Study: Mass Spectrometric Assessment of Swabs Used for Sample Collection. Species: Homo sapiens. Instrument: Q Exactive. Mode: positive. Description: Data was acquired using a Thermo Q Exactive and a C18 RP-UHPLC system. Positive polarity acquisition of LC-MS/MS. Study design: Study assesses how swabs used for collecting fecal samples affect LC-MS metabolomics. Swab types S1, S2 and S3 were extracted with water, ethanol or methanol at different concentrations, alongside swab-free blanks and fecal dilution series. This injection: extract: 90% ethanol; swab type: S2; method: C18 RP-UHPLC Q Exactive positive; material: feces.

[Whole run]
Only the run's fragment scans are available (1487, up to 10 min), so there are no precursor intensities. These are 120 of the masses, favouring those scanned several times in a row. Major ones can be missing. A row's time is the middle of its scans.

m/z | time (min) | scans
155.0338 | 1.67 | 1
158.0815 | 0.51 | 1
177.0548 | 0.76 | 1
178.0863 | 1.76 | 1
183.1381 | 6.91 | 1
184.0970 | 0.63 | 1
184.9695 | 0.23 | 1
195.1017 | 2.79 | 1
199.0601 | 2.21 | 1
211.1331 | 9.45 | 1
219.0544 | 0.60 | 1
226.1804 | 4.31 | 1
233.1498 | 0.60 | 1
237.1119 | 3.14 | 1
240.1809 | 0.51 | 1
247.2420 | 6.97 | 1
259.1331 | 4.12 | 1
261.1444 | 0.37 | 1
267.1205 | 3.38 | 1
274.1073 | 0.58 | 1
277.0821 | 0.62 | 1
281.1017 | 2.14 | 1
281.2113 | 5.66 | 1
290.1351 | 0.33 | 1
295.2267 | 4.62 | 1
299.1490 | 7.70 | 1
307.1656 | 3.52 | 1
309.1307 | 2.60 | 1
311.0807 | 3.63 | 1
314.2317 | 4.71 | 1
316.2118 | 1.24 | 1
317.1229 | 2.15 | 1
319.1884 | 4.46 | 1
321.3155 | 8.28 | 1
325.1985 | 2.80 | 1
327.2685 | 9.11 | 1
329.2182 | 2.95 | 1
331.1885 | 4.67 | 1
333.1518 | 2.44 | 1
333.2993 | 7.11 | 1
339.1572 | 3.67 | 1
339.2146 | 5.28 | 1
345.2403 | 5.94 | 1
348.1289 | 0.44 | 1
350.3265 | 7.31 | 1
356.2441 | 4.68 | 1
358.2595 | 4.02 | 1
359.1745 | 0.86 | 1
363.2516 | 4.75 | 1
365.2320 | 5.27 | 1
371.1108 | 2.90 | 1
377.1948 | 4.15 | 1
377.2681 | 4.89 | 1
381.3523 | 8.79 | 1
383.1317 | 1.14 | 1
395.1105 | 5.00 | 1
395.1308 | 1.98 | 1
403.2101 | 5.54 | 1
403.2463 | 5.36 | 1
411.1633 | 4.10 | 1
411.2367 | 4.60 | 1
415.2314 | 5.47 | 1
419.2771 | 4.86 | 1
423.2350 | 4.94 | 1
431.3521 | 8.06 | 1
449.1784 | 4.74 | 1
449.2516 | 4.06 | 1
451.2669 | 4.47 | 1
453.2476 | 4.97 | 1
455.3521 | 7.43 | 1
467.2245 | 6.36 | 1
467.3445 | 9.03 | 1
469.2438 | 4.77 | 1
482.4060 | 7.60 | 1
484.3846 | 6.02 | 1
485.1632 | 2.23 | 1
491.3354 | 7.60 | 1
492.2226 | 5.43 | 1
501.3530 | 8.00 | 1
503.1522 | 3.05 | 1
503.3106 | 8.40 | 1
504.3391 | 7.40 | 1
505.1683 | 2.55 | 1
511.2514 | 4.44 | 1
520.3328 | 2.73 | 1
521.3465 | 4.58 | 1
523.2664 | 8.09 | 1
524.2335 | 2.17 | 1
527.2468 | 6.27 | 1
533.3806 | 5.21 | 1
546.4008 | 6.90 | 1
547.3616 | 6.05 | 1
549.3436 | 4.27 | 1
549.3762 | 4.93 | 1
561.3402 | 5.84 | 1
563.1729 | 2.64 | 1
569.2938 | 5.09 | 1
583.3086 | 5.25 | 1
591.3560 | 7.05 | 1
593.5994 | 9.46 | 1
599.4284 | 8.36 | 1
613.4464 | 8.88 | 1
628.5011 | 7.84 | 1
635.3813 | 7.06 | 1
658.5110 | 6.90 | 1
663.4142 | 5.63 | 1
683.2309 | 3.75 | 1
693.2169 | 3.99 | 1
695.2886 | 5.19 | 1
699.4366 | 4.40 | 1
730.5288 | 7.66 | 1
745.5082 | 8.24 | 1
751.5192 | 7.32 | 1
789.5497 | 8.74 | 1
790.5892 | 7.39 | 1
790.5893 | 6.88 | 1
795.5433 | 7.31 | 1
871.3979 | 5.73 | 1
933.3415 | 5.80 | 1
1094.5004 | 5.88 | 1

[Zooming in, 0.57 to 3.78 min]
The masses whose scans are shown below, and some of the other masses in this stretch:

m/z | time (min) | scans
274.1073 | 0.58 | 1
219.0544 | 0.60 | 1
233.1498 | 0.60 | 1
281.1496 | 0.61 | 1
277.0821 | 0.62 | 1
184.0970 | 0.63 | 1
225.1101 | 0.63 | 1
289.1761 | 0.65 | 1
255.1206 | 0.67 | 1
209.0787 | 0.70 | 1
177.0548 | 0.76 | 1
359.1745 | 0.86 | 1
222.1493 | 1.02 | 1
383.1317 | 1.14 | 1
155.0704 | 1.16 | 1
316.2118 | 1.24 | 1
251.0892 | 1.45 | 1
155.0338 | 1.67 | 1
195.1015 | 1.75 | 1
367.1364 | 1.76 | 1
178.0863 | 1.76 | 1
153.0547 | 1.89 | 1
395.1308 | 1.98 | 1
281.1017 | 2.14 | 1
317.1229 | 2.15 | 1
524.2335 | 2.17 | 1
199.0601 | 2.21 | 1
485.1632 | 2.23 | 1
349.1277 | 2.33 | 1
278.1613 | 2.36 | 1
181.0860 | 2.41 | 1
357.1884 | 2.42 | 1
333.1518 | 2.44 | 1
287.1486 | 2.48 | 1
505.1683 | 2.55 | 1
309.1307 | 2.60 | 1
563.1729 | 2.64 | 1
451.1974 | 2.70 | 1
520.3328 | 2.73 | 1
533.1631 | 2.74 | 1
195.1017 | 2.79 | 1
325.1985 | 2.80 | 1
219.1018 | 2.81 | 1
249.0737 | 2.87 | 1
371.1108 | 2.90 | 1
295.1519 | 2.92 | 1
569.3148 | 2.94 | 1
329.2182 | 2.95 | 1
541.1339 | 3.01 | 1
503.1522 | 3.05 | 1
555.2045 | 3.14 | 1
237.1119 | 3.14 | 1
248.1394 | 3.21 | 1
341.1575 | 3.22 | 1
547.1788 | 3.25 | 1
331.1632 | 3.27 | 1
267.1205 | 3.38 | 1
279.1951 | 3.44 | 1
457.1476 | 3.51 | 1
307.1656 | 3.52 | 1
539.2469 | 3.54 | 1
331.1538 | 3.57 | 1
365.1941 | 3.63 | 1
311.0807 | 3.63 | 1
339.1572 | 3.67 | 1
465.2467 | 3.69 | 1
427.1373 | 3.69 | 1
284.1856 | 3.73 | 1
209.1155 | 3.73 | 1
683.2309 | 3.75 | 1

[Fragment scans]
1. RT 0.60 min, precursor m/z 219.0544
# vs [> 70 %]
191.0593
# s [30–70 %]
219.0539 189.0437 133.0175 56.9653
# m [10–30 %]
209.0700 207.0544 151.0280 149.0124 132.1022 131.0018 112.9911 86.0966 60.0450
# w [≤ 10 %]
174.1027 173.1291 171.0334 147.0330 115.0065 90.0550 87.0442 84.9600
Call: Reads as calcium adduct ion (CaC7H15O5+). Estimated probability 0.96.

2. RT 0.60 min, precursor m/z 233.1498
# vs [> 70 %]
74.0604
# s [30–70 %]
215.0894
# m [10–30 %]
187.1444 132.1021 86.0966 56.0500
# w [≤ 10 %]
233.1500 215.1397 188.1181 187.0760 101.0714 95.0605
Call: Likely formula C10H20N2O4 ([M+H]+, ion C10H21N2O4+). Estimated probability 0.97. Likely class: Carboxylic acids and derivatives.
Peaks:
- 233.1500 C10H21N2O4+ (precursor)
- 215.1397 C10H19N2O3+ (H2O lost)
- 187.1444 C9H19N2O2+ (CH2O2 lost)
- 132.1021 C6H14NO2+
- 101.0714 C4H9N2O+
- 86.0966 C5H12N+
- 74.0604 C3H8NO+
- 56.0500 C3H6N+

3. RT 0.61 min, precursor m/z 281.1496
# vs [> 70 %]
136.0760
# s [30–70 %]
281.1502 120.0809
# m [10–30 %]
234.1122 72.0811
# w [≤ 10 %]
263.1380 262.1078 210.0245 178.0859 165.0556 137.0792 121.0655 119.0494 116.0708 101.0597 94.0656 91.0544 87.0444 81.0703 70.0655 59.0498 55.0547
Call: Tentatively Val-Tyr, CC(C)C(N)C(=O)NC(Cc1ccc(O)cc1)C(=O)O or a related isomer (C14H20N2O4, [M+H]+). Estimated probability 0.65. Likely class: Carboxylic acids and derivatives.
Peaks:
- 281.1502 C14H21N2O4+ (precursor)
- 234.1122 C13H16NO3+ (CH5NO lost)
- 178.0859 C10H12NO2+
- 165.0556 C9H9O3+
- 136.0760 C8H10NO+
- 120.0809 C8H10N+
- 119.0494 C8H7O+
- 116.0708 C5H10NO2+
- 101.0597 C5H9O2+
- 91.0544 C7H7+
- 81.0703 C6H9+
- 72.0811 C4H10N+
- 70.0655 C4H8N+
Possible structures for C14H20N2O4 [M+H]+ (probability):
- Val-Tyr, CC(C)C(N)C(=O)NC(Cc1ccc(O)cc1)C(=O)O 0.21
- Tyrosyl-Valine, CC(C)C(NC(=O)C(N)Cc1ccc(O)cc1)C(=O)O 0.05
- other 0.74

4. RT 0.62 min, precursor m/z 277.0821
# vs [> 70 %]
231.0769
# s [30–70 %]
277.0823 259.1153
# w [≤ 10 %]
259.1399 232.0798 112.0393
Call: Tentative composition C13H13N2O5+. Estimated probability 0.66.
Peaks:
- 277.0823 C13H13N2O5+ (precursor)
- 231.0769 C12H11N2O3+ (CH2O2 lost)

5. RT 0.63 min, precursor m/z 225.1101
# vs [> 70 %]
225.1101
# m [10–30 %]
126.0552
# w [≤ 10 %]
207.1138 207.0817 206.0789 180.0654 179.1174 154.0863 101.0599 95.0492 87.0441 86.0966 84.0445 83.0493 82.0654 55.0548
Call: The ion is C10H18NaO4+. This ion alone may not settle the call.

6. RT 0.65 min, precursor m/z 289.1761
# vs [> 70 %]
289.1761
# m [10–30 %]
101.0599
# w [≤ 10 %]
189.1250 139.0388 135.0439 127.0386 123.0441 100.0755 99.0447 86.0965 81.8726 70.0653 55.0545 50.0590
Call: Tentative composition C13H25N2O5+. Estimated probability 0.51.
Peaks:
- 289.1761 C13H25N2O5+ (precursor)
- 139.0388 C7H7O3+
- 135.0439 C8H7O2+
- 127.0386 C6H7O3+
- 123.0441 C7H7O2+
- 101.0599 C5H9O2+
- 100.0755 C5H10NO+
- 99.0447 C5H7O2+
- 86.0965 C5H12N+
- 70.0653 C4H8N+
- 55.0545 C4H7+

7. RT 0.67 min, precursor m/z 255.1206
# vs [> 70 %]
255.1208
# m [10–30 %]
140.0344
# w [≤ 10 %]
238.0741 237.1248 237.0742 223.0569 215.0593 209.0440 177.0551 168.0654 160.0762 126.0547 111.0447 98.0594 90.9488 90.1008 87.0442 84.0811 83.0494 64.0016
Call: Low-mass fragments fit 87.0442 C4H7O2+, 84.0811 C5H10N+, 83.0494 C5H7O+. No formula scored well. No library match.

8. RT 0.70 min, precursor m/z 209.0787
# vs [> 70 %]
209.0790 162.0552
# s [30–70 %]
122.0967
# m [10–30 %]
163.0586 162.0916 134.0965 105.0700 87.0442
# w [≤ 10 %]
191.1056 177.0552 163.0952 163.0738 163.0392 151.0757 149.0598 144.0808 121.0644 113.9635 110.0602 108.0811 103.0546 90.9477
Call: The ion is C9H14NaO4+. This ion alone may not settle the call.

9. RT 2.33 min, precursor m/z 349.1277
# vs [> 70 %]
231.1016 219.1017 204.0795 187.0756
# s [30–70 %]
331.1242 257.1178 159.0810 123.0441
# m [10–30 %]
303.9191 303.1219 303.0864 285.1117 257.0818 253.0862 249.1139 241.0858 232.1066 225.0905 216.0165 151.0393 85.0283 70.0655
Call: Neutral losses: CH2O2 to 303.1219, C2H6O to 303.0864, CH2O2 + H2O to 285.1117, C6H10O5 to 187.0756. Low-mass fragments fit 123.0441 C7H7O2+, 85.0283 C4H5O2+, 70.0655 C4H8N+. No formula scored well. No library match.

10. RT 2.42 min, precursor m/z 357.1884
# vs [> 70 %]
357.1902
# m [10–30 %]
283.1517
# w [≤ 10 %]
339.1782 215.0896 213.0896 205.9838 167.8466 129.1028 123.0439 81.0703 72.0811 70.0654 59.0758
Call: Neutral losses: H2O to 339.1782. Low-mass fragments fit 129.1028 C6H13N2O+, 81.0703 C6H9+, 72.0811 C4H10N+, 70.0654 C4H8N+. Commonly read as 70.0654 (proline immonium), though other structures fit. No formula scored well. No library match.

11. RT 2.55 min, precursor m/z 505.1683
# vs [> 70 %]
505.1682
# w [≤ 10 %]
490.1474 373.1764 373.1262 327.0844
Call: Tentative composition C23H30NaO11+. Estimated probability 0.89.
Peaks:
- 505.1682 C23H30NaO11+ (precursor)
- 490.1474 C22H27NaO11+•
- 373.1262 C18H22NaO7+
- 327.0844 C16H16NaO6+

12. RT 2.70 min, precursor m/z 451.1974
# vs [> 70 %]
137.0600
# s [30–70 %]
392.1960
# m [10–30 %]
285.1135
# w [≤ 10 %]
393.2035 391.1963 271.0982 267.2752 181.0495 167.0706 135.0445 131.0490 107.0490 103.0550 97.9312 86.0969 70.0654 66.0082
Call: Tentative formulas, best first: C24H27N4O5+, score 0.52. Top candidate: [M+H]+ of C24H26N4O5. Under C24H27N4O5+: fragments: 392.1960 C23H26N3O3+, 271.0982 C17H11N4+, 181.0495 C9H9O4+, 167.0706 C9H11O3+, 137.0600 C8H9O2+, 135.0445 C8H7O2+, 131.0490 C9H7O+, 107.0490 C7H7O+, 103.0550 C8H7+, 86.0969 C5H12N+, 70.0654 C4H8N+. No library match.

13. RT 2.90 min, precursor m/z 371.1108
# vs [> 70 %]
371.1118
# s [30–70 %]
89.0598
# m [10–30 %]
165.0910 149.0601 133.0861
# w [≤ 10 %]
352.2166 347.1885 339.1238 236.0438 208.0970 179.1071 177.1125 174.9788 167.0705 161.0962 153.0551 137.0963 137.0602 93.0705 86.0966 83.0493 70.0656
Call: Low-mass fragments fit 153.0551 C8H9O3+, 137.0963 C9H13O+, 133.0861 C6H13O3+, 93.0705 C7H9+, 89.0598 C4H9O2+, 86.0966 C5H12N+, 83.0493 C5H7O+, 70.0656 C4H8N+. Commonly read as 133.0861 (polyethylene glycol unit), 89.0598 (polyethylene glycol unit), 86.0966 (leucine or isoleucine immonium), though other structures fit. No formula scored well. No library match.

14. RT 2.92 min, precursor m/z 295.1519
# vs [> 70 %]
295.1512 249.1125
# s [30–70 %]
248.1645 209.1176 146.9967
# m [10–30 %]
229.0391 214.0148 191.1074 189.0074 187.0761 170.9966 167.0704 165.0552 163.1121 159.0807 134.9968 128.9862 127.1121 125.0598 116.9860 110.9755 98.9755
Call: Tentative composition C14H24NaO5+. This spectrum alone may not be enough to confirm it.

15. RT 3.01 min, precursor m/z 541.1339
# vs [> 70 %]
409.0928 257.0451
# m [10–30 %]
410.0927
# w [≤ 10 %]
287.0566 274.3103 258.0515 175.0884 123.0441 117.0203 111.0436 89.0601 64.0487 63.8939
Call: Likely formula C27H24O12 ([M+H]+, ion C27H25O12+). Estimated probability 0.84.
Peaks:
- 409.0928 C22H17O8+
- 287.0566 C15H11O6+
- 257.0451 C14H9O5+
- 123.0441 C7H7O2+
- 89.0601 C4H9O2+

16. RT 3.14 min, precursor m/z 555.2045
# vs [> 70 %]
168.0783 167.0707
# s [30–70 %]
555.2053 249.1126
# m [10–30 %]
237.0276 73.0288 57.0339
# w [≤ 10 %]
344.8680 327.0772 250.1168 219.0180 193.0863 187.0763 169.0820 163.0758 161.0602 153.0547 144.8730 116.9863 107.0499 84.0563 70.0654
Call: Likely formula C26H34O13 ([M+H]+, ion C26H35O13+). This ion alone may not settle the call. Estimated probability 0.75.
Peaks:
- 555.2053 C26H35O13+ (precursor)
- 249.1126 C14H17O4+
- 193.0863 C11H13O3+
- 187.0763 C12H11O2+
- 168.0783 C9H12O3+•
- 167.0707 C9H11O3+
- 163.0758 C10H11O2+
- 161.0602 C10H9O2+
- 153.0547 C8H9O3+
- 107.0499 C7H7O+
- 73.0288 C3H5O2+
- 57.0339 C3H5O+

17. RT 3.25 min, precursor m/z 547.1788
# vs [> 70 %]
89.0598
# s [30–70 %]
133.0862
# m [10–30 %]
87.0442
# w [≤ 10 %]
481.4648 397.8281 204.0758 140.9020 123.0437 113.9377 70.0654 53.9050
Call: Low-mass fragments fit 133.0862 C6H13O3+, 89.0598 C4H9O2+, 87.0442 C4H7O2+, 70.0654 C4H8N+. Commonly read as 133.0862 (polyethylene glycol unit), 89.0598 (polyethylene glycol unit), though other structures fit. No formula scored well. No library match.

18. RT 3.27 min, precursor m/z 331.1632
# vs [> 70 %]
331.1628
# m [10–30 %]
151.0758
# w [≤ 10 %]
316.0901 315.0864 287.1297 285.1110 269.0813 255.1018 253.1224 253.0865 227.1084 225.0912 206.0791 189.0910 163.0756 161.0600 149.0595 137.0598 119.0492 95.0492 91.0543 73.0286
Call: Low-mass fragments fit 95.0492 C6H7O+, 91.0543 C7H7+, 73.0286 C3H5O2+. Commonly read as 91.0543 (benzyl or tropylium), though other structures fit. No formula scored well. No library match.

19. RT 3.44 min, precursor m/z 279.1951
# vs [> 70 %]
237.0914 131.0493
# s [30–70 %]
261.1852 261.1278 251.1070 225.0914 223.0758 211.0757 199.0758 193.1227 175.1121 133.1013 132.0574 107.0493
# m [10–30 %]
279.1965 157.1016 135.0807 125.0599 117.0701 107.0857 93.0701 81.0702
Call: Tentative composition C17H27O3+. Estimated probability 0.70.
Peaks:
- 279.1965 C17H27O3+ (precursor)
- 261.1852 C17H25O2+ (H2O lost)
- 193.1227 C12H17O2+ (C5H10O lost)
- 175.1121 C12H15O+
- 135.0807 C9H11O+
- 133.1013 C10H13+
- 132.0574 C9H8O+•
- 131.0493 C9H7O+
- 125.0599 C7H9O2+
- 117.0701 C9H9+
- 107.0857 C8H11+
- 107.0493 C7H7O+
- 93.0701 C7H9+
- 81.0702 C6H9+

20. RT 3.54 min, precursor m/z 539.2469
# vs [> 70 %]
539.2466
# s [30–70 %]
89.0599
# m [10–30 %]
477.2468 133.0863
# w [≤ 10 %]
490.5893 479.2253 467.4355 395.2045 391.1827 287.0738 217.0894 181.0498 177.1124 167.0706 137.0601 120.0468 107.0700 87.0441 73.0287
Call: Tentative composition C20H44O14P+. This spectrum alone may not be enough to confirm it. Estimated probability 0.59.
Peaks:
- 539.2466 C20H44O14P+ (precursor)
- 479.2253 C18H40O12P+ (C2H4O2 lost)
- 477.2468 C19H42O11P+ (CH2O3 lost)
- 181.0498 C9H9O4+
- 177.1124 C8H17O4+
- 167.0706 C9H11O3+
- 137.0601 C8H9O2+
- 133.0863 C6H13O3+
- 107.0700 C4H11O3+
- 89.0599 C4H9O2+
- 87.0441 C4H7O2+
- 73.0287 C3H5O2+
Possible structures for C20H43O14P [M+H]+ (probability):
- O=P(O)(O)OCCOCCOCCOCCOCCOCCOCCOCCOCCOCCO (in silico) 0.05
- O=P(O)(OCCOCCOCCOCCOCCO)OCCOCCOCCOCCOCCO (in silico) 0.05
- other 0.90

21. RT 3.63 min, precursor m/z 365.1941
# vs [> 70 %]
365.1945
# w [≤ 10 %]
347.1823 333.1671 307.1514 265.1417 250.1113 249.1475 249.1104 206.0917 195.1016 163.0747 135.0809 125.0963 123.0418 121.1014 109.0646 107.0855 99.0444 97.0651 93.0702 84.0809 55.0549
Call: Low-mass fragments fit 135.0809 C9H11O+, 125.0963 C8H13O+, 121.1014 C9H13+, 107.0855 C8H11+, 99.0444 C5H7O2+, 97.0651 C6H9O+, 93.0702 C7H9+, 84.0809 C5H10N+, 55.0549 C4H7+. No formula scored well. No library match.

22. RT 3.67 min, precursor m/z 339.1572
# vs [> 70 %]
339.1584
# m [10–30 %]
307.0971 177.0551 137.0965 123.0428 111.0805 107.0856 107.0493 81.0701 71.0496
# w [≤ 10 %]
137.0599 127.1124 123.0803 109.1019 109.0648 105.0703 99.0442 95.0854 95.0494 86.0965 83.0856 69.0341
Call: Low-mass fragments fit 137.0965 C9H13O+, 127.1124 C8H15O+, 111.0805 C7H11O+, 109.1019 C8H13+, 107.0856 C8H11+, 107.0493 C7H7O+, 105.0703 C8H9+, 99.0442 C5H7O2+, 95.0854 C7H11+, 95.0494 C6H7O+, 86.0965 C5H12N+, 83.0856 C6H11+, 81.0701 C6H9+, 71.0496 C4H7O+, 69.0341 C4H5O+. Commonly read as 86.0965 (leucine or isoleucine immonium), though other structures fit. No formula scored well. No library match.

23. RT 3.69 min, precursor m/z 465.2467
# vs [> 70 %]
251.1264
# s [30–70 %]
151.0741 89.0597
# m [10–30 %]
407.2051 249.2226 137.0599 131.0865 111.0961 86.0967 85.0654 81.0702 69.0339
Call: Low-mass fragments fit 89.0597 C4H9O2+, 86.0967 C5H12N+, 85.0654 C5H9O+, 81.0702 C6H9+, 69.0339 C4H5O+. Commonly read as 89.0597 (polyethylene glycol unit), 86.0967 (leucine or isoleucine immonium), though other structures fit. No formula scored well. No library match.

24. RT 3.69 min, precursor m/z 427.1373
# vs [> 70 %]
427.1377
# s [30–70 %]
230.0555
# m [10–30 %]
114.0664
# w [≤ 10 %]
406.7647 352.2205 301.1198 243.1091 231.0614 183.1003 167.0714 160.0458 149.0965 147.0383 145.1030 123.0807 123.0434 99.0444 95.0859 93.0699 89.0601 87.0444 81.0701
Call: Tentative composition C21H24NaO8+. This scan alone may not settle the call. Estimated probability 0.66.
Peaks:
- 427.1377 C21H24NaO8+ (precursor)
- 301.1198 C19H18NaO2+
- 230.0555 C11H11NaO4+•
- 183.1003 C8H16NaO3+
- 167.0714 C9H11O3+
- 149.0965 C10H13O+
- 123.0807 C8H11O+
- 123.0434 C7H7O2+
- 99.0444 C5H7O2+
- 95.0859 C7H11+
- 93.0699 C7H9+
- 89.0601 C4H9O2+
- 87.0444 C4H7O2+
- 81.0701 C6H9+

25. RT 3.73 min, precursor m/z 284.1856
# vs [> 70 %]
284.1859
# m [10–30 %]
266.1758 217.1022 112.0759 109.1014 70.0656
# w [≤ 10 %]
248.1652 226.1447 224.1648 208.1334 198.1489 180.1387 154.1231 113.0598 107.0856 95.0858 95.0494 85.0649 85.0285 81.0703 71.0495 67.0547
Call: The ion is C15H26NO4+. Estimated probability 1.00.
Peaks:
- 284.1859 C15H26NO4+ (precursor)
- 266.1758 C15H24NO3+ (H2O lost)
- 248.1652 C15H22NO2+ (2 H2O lost)
- 226.1447 C12H20NO3+ (C3H6O lost)
- 224.1648 C13H22NO2+ (C2H4O2 lost)
- 208.1334 C12H18NO2+ (C3H8O2 lost)
- 198.1489 C11H20NO2+ (C4H6O2 lost)
- 180.1387 C11H18NO+
- 154.1231 C9H16NO+
- 113.0598 C6H9O2+
- 112.0759 C6H10NO+
- 109.1014 C8H13+
- 107.0856 C8H11+
- 95.0858 C7H11+
- 95.0494 C6H7O+
- 85.0649 C5H9O+
- 85.0285 C4H5O2+
- 81.0703 C6H9+
- 71.0495 C4H7O+
- 70.0656 C4H8N+
- 67.0547 C5H7+

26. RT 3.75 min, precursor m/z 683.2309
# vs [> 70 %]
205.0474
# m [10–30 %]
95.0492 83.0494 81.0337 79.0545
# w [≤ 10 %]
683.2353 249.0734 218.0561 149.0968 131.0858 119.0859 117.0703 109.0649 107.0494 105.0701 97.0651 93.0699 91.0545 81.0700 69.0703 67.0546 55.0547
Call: Low-mass fragments fit 105.0701 C8H9+, 95.0492 C6H7O+, 93.0699 C7H9+, 91.0545 C7H7+, 83.0494 C5H7O+, 81.0700 C6H9+, 81.0337 C5H5O+, 79.0545 C6H7+, 55.0547 C4H7+. Tentative formulas, best first: C28H44O17P+, score 0.46; C33H40NaO14+, score 0.13. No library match.

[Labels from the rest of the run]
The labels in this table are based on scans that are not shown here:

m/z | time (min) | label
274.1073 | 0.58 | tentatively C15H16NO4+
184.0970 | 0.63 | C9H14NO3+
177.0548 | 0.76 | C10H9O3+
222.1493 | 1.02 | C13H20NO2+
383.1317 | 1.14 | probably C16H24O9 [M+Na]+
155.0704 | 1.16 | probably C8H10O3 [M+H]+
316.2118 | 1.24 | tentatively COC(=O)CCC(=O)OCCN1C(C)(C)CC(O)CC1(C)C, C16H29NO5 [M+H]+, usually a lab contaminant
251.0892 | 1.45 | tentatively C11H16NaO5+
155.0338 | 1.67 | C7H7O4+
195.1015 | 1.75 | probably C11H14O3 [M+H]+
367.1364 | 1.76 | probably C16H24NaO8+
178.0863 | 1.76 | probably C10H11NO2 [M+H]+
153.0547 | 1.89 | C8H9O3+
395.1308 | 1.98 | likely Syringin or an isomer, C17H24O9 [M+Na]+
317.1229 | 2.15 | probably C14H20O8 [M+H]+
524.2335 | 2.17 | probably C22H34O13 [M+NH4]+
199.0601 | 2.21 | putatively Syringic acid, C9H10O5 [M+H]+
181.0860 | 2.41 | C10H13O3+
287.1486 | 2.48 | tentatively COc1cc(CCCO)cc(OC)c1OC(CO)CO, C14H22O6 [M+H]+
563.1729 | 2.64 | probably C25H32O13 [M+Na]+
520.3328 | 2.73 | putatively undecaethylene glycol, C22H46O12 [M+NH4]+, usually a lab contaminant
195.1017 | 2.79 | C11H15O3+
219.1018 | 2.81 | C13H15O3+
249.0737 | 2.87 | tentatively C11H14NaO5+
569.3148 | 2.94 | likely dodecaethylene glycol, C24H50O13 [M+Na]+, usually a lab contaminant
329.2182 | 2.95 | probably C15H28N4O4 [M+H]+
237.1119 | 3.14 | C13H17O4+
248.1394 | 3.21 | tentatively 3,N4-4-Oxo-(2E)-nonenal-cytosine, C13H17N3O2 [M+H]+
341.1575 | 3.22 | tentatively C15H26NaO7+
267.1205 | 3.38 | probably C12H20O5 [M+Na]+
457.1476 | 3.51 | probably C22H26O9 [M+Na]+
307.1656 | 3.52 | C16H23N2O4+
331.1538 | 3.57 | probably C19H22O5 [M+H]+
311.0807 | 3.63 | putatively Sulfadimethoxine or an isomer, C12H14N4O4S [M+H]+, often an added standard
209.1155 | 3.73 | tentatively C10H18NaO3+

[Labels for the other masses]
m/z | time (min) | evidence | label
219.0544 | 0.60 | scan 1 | probably a calcium adduct ion
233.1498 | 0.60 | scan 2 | probably C10H20N2O4 [M+H]+
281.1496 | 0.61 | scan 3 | tentatively Val-Tyr or an isomer, C14H20N2O4 [M+H]+
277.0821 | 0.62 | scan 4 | tentatively C13H13N2O5+
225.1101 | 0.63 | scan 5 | probably C10H18NaO4+
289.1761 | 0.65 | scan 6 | tentatively C13H25N2O5+
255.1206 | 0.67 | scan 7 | not assigned
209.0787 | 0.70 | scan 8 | probably C9H14NaO4+
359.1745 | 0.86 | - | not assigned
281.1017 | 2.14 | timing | probably [M+H-2H2O]+ of the molecule that gives 317.1229 (C14H20O8)
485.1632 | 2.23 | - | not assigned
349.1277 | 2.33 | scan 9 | not assigned
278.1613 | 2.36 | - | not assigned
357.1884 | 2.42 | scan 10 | not assigned
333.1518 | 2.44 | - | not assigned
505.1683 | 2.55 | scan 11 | tentatively C23H30NaO11+
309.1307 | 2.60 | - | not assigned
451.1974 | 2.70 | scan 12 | not assigned
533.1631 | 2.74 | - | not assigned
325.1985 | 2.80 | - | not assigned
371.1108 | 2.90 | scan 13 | not assigned
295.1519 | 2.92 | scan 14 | tentatively C14H24NaO5+
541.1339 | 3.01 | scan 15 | probably C27H24O12 [M+H]+
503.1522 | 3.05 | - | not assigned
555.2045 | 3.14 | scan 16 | probably C26H34O13 [M+H]+
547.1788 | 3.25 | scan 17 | not assigned
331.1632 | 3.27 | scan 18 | not assigned
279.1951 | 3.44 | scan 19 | tentatively C17H27O3+
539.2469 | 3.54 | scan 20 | tentatively C20H44O14P+
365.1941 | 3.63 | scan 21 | not assigned
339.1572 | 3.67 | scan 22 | not assigned
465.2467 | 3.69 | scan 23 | not assigned
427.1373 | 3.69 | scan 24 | tentatively C21H24NaO8+
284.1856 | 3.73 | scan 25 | C15H26NO4+
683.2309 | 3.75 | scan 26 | not assigned

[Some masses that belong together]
- At 2.15 min, 2 masses probably come from one molecule, C14H20O8: 317.1229 [M+H]+ and 281.1017 [M+H-2H2O]+.